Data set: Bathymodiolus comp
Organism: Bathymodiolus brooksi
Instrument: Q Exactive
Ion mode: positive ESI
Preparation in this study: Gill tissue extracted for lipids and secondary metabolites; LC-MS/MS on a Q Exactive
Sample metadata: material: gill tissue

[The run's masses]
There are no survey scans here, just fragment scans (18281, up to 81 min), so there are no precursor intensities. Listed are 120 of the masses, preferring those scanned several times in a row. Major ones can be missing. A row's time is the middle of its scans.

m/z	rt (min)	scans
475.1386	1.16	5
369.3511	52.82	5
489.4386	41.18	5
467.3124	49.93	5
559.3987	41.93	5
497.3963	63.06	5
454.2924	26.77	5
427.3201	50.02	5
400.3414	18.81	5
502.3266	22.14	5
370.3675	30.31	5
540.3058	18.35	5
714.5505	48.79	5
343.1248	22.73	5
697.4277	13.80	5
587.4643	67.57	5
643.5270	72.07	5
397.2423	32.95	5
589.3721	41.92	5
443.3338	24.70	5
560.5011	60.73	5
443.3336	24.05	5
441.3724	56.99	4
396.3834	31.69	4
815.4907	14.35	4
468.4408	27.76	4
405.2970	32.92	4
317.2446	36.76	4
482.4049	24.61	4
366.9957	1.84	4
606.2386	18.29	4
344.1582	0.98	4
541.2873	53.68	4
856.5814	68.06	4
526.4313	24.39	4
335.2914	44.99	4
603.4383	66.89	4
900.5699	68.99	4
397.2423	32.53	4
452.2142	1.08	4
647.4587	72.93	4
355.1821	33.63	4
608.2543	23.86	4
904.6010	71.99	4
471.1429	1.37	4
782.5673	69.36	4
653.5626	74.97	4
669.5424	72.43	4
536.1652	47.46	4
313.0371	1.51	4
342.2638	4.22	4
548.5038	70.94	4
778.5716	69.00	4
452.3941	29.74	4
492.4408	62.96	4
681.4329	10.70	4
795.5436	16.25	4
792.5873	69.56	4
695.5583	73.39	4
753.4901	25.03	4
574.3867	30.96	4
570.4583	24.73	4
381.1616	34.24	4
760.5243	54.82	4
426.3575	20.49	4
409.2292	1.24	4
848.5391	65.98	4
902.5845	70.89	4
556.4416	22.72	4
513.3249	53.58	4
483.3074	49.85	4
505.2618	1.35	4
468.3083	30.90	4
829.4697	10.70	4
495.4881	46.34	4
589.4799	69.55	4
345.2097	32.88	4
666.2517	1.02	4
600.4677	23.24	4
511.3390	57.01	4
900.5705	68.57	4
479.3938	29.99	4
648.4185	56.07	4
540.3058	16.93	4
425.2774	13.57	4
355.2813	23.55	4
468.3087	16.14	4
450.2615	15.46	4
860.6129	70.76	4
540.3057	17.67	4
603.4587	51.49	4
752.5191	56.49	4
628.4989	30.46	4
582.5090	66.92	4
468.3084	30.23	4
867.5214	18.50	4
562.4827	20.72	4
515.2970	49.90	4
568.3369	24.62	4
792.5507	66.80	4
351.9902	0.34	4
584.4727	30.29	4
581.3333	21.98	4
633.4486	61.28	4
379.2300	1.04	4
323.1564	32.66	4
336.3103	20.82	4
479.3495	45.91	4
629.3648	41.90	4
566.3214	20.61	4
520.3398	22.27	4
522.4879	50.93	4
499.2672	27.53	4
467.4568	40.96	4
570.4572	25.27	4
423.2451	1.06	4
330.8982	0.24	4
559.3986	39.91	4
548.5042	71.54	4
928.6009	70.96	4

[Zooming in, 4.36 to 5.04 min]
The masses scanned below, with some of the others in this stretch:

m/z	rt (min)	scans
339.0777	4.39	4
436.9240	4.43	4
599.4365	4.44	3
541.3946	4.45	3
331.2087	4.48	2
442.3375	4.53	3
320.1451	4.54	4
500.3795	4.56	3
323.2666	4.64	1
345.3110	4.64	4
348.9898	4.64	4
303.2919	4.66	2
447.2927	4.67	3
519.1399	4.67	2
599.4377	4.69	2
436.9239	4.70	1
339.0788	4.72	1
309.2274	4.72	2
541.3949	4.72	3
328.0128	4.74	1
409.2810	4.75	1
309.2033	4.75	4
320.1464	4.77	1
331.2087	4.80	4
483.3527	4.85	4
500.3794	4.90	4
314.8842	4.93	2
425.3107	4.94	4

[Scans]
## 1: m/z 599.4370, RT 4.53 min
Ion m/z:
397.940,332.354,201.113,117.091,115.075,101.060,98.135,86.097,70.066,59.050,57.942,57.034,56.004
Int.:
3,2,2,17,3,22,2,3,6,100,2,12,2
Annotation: Tentatively CC(O)COC(C)COC(C)COC(C)COC(C)COCC(C)OCC(C)OCC(C)OCC(C)OCC(C)O or a related isomer (C30H62O11, [M+H]+). Estimated probability 0.52. Likely class: Organooxygen compounds.
Peak assignments: 57.034 = C3H5O+; 59.050 = C3H7O+; 101.060 = C5H9O2+; 117.091 = C6H13O2+

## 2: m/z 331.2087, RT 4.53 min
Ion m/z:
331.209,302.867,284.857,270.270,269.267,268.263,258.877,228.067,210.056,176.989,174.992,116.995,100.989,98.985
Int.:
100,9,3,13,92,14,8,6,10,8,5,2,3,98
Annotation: The ion is C15H32NaO6+. Another ion of the same compound would help confirm this.

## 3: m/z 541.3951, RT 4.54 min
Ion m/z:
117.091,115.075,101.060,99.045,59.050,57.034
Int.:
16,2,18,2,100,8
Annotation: Likely PPG (9), CC(O)COC(C)COC(C)COC(C)COC(C)COC(C)COC(C)COC(C)COC(C)CO (C27H56O10, [M+H]+). Estimated probability 0.71. Likely class: Organooxygen compounds.
Candidates for C27H56O10 [M+H]+, with the chance of each: 71% PPG (9), CC(O)COC(C)COC(C)COC(C)COC(C)COC(C)COC(C)COC(C)COC(C)CO; 29% other
Peak assignments: 57.034 = C3H5O+; 59.050 = C3H7O+; 101.060 = C5H9O2+; 117.091 = C6H13O2+

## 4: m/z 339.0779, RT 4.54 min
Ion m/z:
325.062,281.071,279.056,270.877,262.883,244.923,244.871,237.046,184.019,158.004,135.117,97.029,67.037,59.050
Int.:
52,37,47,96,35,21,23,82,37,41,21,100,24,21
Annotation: By mass alone: 135.117 C10H15+, 97.029 C5H5O2+.

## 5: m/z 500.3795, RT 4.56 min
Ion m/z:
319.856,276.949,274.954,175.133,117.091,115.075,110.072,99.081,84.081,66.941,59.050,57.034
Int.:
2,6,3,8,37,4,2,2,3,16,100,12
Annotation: Likely PPG (8), CC(O)COC(C)COC(C)COC(C)COC(C)COC(C)COC(C)COC(C)CO (C24H50O9, [M+NH4]+). Estimated probability 0.71. Likely class: Organooxygen compounds.
Candidates for C24H50O9 [M+NH4]+, with the chance of each: 71% PPG (8), CC(O)COC(C)COC(C)COC(C)COC(C)COC(C)COC(C)COC(C)CO; 6% CC(O)COC(C)COC(C)COC(C)COCC(C)OCC(C)OCC(C)OCC(C)O; 23% other
Peak assignments: 57.034 = C3H5O+; 59.050 = C3H7O+; 117.091 = C6H13O2+; 175.133 = C9H19O3+

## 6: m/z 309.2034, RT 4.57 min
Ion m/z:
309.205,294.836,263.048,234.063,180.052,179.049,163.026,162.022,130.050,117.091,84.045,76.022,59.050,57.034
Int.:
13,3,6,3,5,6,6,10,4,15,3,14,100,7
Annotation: Ion formula probably C16H30NaO4+. The call may need more than this one scan. Estimated probability 0.67.
Peak assignments: 57.034 = C3H5O+; 59.050 = C3H7O+; 117.091 = C6H13O2+; 309.205 = precursor

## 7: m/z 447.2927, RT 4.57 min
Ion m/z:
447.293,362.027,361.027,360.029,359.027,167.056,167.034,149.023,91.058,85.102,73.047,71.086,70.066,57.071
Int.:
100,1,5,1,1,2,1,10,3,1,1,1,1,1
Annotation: The ion is C21H44NaO8+. Another ion of the same compound would help confirm this.

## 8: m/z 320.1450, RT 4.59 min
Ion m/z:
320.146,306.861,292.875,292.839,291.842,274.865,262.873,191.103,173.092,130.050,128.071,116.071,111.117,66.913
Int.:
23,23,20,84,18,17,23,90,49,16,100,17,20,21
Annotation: Tentatively gamma-glutamyl-meso-diaminopimelic acid, NC(CCCC(NC(=O)CCC(N)C(=O)O)C(=O)O)C(=O)O or a related isomer (C12H21N3O7, [M+H]+). Estimated probability 0.51. Likely class: Carboxylic acids and derivatives.
Candidates for C12H21N3O7 [M+H]+, with the chance of each: 33% gamma-glutamyl-meso-diaminopimelic acid, NC(CCCC(NC(=O)CCC(N)C(=O)O)C(=O)O)C(=O)O; 67% other
Peak assignments: 111.117 = C8H15+; 116.071 = C5H10NO2+; 128.071 = C6H10NO2+; 130.050 = C5H8NO3+; 173.092 = C7H13N2O3+; 191.103 = C7H15N2O4+; 320.146 = precursor

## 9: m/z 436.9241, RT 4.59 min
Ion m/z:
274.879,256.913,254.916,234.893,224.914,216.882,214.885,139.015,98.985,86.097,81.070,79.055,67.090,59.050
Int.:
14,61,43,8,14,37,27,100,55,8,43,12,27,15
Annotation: Reads as inorganic or metal-containing ion. Estimated probability 0.80.

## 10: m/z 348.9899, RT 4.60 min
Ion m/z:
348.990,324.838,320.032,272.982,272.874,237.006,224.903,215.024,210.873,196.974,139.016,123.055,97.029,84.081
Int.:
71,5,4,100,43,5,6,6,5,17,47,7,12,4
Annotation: The ion is C9H18Cl3NaO4P+.

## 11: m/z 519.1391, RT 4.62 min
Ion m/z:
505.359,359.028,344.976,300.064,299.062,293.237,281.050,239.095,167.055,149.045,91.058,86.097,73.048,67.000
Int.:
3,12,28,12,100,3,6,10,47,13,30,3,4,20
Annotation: Reads as siloxane background ion. Estimated probability 0.95.

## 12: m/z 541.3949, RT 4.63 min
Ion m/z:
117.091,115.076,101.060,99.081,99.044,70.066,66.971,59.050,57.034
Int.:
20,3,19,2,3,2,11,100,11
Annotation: Likely PPG (9), CC(O)COC(C)COC(C)COC(C)COC(C)COC(C)COC(C)COC(C)COC(C)CO (C27H56O10, [M+H]+). Estimated probability 0.71. Likely class: Organooxygen compounds.
Candidates for C27H56O10 [M+H]+, with the chance of each: 71% PPG (9), CC(O)COC(C)COC(C)COC(C)COC(C)COC(C)COC(C)COC(C)COC(C)CO; 29% other
Peak assignments: 57.034 = C3H5O+; 59.050 = C3H7O+; 101.060 = C5H9O2+; 117.091 = C6H13O2+

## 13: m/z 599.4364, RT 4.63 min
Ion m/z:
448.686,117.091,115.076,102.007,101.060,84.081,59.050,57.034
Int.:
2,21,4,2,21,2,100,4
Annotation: Tentatively CC(O)COC(C)COC(C)COC(C)COC(C)COCC(C)OCC(C)OCC(C)OCC(C)OCC(C)O or a related isomer (C30H62O11, [M+H]+). Estimated probability 0.52. Likely class: Organooxygen compounds.
Peak assignments: 57.034 = C3H5O+; 59.050 = C3H7O+; 101.060 = C5H9O2+; 117.091 = C6H13O2+

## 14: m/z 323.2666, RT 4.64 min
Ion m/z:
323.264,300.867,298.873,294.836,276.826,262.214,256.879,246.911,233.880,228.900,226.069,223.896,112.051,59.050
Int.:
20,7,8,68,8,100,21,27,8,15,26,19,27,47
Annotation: Ion formula probably C17H36N2NaO2+.

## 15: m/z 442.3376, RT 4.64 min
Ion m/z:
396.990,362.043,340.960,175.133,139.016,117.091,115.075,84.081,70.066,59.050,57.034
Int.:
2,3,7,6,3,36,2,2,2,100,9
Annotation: Likely PPG (7), CC(O)COC(C)COC(C)COC(C)COC(C)COC(C)COC(C)CO (C21H44O8, [M+NH4]+). Estimated probability 0.83. Likely class: Organooxygen compounds.
Candidates for C21H44O8 [M+NH4]+, with the chance of each: 83% PPG (7), CC(O)COC(C)COC(C)COC(C)COC(C)COC(C)COC(C)CO; 3% CC(O)COCC(C)OCC(C)OCC(C)OCC(C)OCC(C)OCC(C)O; 14% other
Peak assignments: 57.034 = C3H5O+; 59.050 = C3H7O+; 117.091 = C6H13O2+; 175.133 = C9H19O3+

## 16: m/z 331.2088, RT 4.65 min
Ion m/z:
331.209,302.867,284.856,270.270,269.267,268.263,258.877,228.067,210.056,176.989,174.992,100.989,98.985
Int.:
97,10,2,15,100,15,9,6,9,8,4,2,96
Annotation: The ion is C15H32NaO6+. Another ion of the same compound would help confirm this.

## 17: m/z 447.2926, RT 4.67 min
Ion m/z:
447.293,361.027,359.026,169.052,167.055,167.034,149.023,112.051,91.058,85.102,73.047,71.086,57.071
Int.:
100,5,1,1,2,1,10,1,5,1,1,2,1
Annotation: The ion is C21H44NaO8+. Another ion of the same compound would help confirm this.

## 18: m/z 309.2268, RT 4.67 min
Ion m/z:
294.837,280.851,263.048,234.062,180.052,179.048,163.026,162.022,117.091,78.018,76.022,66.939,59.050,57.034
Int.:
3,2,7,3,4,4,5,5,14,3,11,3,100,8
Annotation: C15H33O6+; most likely C15H32O6 as [M+H]+. No structure assigned. Estimated probability 0.92. Likely class: Organooxygen compounds. This scan alone may not settle the call.
Peak assignments: 57.034 = C3H5O+; 59.050 = C3H7O+; 117.091 = C6H13O2+

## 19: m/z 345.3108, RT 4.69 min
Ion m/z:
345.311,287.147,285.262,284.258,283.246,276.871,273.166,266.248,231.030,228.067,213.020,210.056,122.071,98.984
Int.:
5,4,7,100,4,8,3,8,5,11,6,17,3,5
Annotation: Ranked ion formulas (unconfirmed): C19H41N2O3+ 0.17.

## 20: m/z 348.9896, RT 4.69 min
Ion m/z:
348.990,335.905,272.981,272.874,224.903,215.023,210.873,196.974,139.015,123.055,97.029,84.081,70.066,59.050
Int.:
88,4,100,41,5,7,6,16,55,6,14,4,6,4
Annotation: The ion is C9H18Cl3NaO4P+.

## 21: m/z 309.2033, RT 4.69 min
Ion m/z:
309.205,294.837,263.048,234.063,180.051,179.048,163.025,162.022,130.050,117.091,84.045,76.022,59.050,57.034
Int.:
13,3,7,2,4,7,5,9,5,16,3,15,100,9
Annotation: Ion formula probably C16H30NaO4+. The call may need more than this one scan. Estimated probability 0.66.
Peak assignments: 57.034 = C3H5O+; 59.050 = C3H7O+; 117.091 = C6H13O2+; 309.205 = precursor

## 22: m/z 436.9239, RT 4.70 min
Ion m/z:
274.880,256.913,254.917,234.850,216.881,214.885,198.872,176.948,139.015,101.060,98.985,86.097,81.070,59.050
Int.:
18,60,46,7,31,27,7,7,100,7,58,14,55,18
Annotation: Reads as inorganic or metal-containing ion. Estimated probability 0.80.

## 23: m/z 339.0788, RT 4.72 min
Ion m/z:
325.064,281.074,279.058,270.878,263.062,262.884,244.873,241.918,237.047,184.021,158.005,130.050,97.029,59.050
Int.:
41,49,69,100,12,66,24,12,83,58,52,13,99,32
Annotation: Ion formula probably C10H19N4O5S2+. Another ion of the same compound would help confirm this.

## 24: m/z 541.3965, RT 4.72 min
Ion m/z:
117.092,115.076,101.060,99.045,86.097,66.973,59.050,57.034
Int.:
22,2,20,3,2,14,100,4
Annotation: Ion formula probably C27H57O10+. Another ion of the same compound would help confirm this. Estimated probability 0.51.
Peak assignments: 57.034 = C3H5O+; 59.050 = C3H7O+; 101.060 = C5H9O2+; 117.092 = C6H13O2+

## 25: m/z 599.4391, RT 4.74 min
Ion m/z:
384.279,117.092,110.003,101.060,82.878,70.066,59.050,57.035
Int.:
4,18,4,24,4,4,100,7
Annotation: By mass alone: 117.092 C6H13O2+, 101.060 C5H9O2+.

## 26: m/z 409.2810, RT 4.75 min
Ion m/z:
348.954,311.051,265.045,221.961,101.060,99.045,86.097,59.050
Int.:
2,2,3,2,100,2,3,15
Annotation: By mass alone: 101.060 C5H9O2+. Ranked ion formulas (unconfirmed): C21H37N4O4+ 0.11.

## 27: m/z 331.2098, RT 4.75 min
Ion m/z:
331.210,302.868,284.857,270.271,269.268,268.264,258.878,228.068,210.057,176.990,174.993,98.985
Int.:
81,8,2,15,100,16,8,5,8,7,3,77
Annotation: Ion formula probably C15H32NaO6+. Another ion of the same compound would help confirm this.

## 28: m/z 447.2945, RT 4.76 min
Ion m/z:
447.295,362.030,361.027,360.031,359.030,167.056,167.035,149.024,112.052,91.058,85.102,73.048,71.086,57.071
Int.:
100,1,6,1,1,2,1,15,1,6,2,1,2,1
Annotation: Ion formula probably C21H44NaO8+. Another ion of the same compound would help confirm this.

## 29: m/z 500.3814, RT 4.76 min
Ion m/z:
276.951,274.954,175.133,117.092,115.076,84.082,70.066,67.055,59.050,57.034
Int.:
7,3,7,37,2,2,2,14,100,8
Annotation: Likely PPG (8), CC(O)COC(C)COC(C)COC(C)COC(C)COC(C)COC(C)COC(C)CO (C24H50O9, [M+NH4]+). Estimated probability 0.71. Likely class: Organooxygen compounds.
Candidates for C24H50O9 [M+NH4]+, with the chance of each: 71% PPG (8), CC(O)COC(C)COC(C)COC(C)COC(C)COC(C)COC(C)COC(C)CO; 6% CC(O)COC(C)COC(C)COC(C)COCC(C)OCC(C)OCC(C)OCC(C)O; 23% other
Peak assignments: 57.034 = C3H5O+; 59.050 = C3H7O+; 67.055 = C5H7+; 117.092 = C6H13O2+; 175.133 = C9H19O3+

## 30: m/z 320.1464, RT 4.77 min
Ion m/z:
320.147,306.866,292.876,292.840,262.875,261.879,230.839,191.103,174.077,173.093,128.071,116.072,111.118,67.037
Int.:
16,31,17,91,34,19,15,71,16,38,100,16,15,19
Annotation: Tentatively gamma-glutamyl-meso-diaminopimelic acid, NC(CCCC(NC(=O)CCC(N)C(=O)O)C(=O)O)C(=O)O or a related isomer (C12H21N3O7, [M+H]+). Estimated probability 0.51. Likely class: Carboxylic acids and derivatives.
Candidates for C12H21N3O7 [M+H]+, with the chance of each: 33% gamma-glutamyl-meso-diaminopimelic acid, NC(CCCC(NC(=O)CCC(N)C(=O)O)C(=O)O)C(=O)O; 67% other
Peak assignments: 111.118 = C8H15+; 116.072 = C5H10NO2+; 128.071 = C6H10NO2+; 173.093 = C7H13N2O3+; 174.077 = C7H12NO4+; 191.103 = C7H15N2O4+; 320.147 = precursor

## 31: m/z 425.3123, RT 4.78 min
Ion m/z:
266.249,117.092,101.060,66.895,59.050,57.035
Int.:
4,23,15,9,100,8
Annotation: By mass alone: 117.092 C6H13O2+, 101.060 C5H9O2+.

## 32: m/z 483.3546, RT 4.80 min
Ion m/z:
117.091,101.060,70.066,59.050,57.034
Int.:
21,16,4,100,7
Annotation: Tentatively PPG (8), CC(O)COC(C)COC(C)COC(C)COC(C)COC(C)COC(C)COC(C)CO (C24H50O9, [M+H]+). Estimated probability 0.58. Likely class: Organooxygen compounds.
Candidates for C24H50O9 [M+H]+, with the chance of each: 58% PPG (8), CC(O)COC(C)COC(C)COC(C)COC(C)COC(C)COC(C)COC(C)CO; 42% other
Peak assignments: 57.034 = C3H5O+; 59.050 = C3H7O+; 101.060 = C5H9O2+; 117.091 = C6H13O2+

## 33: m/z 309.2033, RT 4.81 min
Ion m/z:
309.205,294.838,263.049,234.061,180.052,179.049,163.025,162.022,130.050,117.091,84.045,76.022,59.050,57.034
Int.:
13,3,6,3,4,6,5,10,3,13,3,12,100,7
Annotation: Ion formula probably C16H30NaO4+. The call may need more than this one scan. Estimated probability 0.67.
Peak assignments: 57.034 = C3H5O+; 59.050 = C3H7O+; 117.091 = C6H13O2+; 309.205 = precursor

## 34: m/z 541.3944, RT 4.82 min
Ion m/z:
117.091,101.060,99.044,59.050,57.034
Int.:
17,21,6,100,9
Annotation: Likely PPG (9), CC(O)COC(C)COC(C)COC(C)COC(C)COC(C)COC(C)COC(C)COC(C)CO (C27H56O10, [M+H]+). Estimated probability 0.71. Likely class: Organooxygen compounds.
Candidates for C27H56O10 [M+H]+, with the chance of each: 71% PPG (9), CC(O)COC(C)COC(C)COC(C)COC(C)COC(C)COC(C)COC(C)COC(C)CO; 29% other
Peak assignments: 57.034 = C3H5O+; 59.050 = C3H7O+; 99.044 = C5H7O2+; 101.060 = C5H9O2+; 117.091 = C6H13O2+

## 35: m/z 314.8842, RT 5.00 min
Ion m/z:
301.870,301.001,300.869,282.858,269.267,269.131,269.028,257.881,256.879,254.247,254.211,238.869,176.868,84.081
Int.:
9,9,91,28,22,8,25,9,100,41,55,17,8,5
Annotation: Reads as inorganic or metal-containing ion. Estimated probability 0.80.

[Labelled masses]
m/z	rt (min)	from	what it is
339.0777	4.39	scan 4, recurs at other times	unknown (perhaps background, or a peak's tail)
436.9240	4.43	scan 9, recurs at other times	probably an inorganic or metal-containing ion (perhaps background, or a peak's tail)
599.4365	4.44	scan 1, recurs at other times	tentatively CC(O)COC(C)COC(C)COC(C)COC(C)COCC(C)OCC(C)OCC(C)OCC(C)OCC(C)O or an isomer, C30H62O11 [M+H]+, usually a lab contaminant (perhaps background, or a peak's tail)
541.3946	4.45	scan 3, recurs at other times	likely PPG (9), C27H56O10 [M+H]+, usually a lab contaminant (perhaps background, or a peak's tail)
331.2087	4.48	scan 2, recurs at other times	probably C15H32NaO6+ (perhaps background, or a peak's tail)
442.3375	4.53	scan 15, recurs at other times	likely PPG (7), C21H44O8 [M+NH4]+, usually a lab contaminant (perhaps background, or a peak's tail)
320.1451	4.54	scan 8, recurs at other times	tentatively gamma-glutamyl-meso-diaminopimelic acid or an isomer, C12H21N3O7 [M+H]+ (perhaps background, or a peak's tail)
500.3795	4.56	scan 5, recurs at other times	likely PPG (8), C24H50O9 [M+NH4]+, usually a lab contaminant (perhaps background, or a peak's tail)
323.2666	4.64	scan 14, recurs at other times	tentatively C17H36N2NaO2+ (perhaps background, or a peak's tail)
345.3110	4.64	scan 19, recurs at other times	unknown (perhaps background, or a peak's tail)
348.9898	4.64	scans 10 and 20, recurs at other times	probably C9H18Cl3NaO4P+ (perhaps background, or a peak's tail)
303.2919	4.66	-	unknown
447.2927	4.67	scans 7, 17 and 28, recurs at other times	probably C21H44NaO8+ (perhaps background, or a peak's tail)
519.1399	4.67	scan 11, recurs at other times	probably a siloxane background ion (perhaps background, or a peak's tail)
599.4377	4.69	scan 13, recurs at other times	tentatively CC(O)COC(C)COC(C)COC(C)COC(C)COCC(C)OCC(C)OCC(C)OCC(C)OCC(C)O or an isomer, C30H62O11 [M+H]+, usually a lab contaminant (perhaps background, or a peak's tail)
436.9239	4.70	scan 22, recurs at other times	probably an inorganic or metal-containing ion (perhaps background, or a peak's tail)
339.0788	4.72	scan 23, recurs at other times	tentatively C10H19N4O5S2+ (perhaps background, or a peak's tail)
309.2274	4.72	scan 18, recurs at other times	probably C15H32O6 [M+H]+ (perhaps background, or a peak's tail)
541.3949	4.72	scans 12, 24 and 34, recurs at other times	likely PPG (9), C27H56O10 [M+H]+, usually a lab contaminant (perhaps background, or a peak's tail)
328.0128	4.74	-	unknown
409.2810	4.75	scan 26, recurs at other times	unknown (perhaps background, or a peak's tail)
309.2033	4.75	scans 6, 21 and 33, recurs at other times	tentatively C16H30NaO4+ (perhaps background, or a peak's tail)
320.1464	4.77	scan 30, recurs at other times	tentatively gamma-glutamyl-meso-diaminopimelic acid or an isomer, C12H21N3O7 [M+H]+ (perhaps background, or a peak's tail)
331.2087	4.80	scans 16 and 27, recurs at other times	probably C15H32NaO6+ (perhaps background, or a peak's tail)
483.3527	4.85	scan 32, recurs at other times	tentatively PPG (8), C24H50O9 [M+H]+, usually a lab contaminant (perhaps background, or a peak's tail)
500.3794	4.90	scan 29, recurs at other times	likely PPG (8), C24H50O9 [M+NH4]+, usually a lab contaminant (perhaps background, or a peak's tail)
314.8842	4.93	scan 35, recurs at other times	probably an inorganic or metal-containing ion (perhaps background, or a peak's tail)
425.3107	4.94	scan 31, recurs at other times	unknown (perhaps background, or a peak's tail)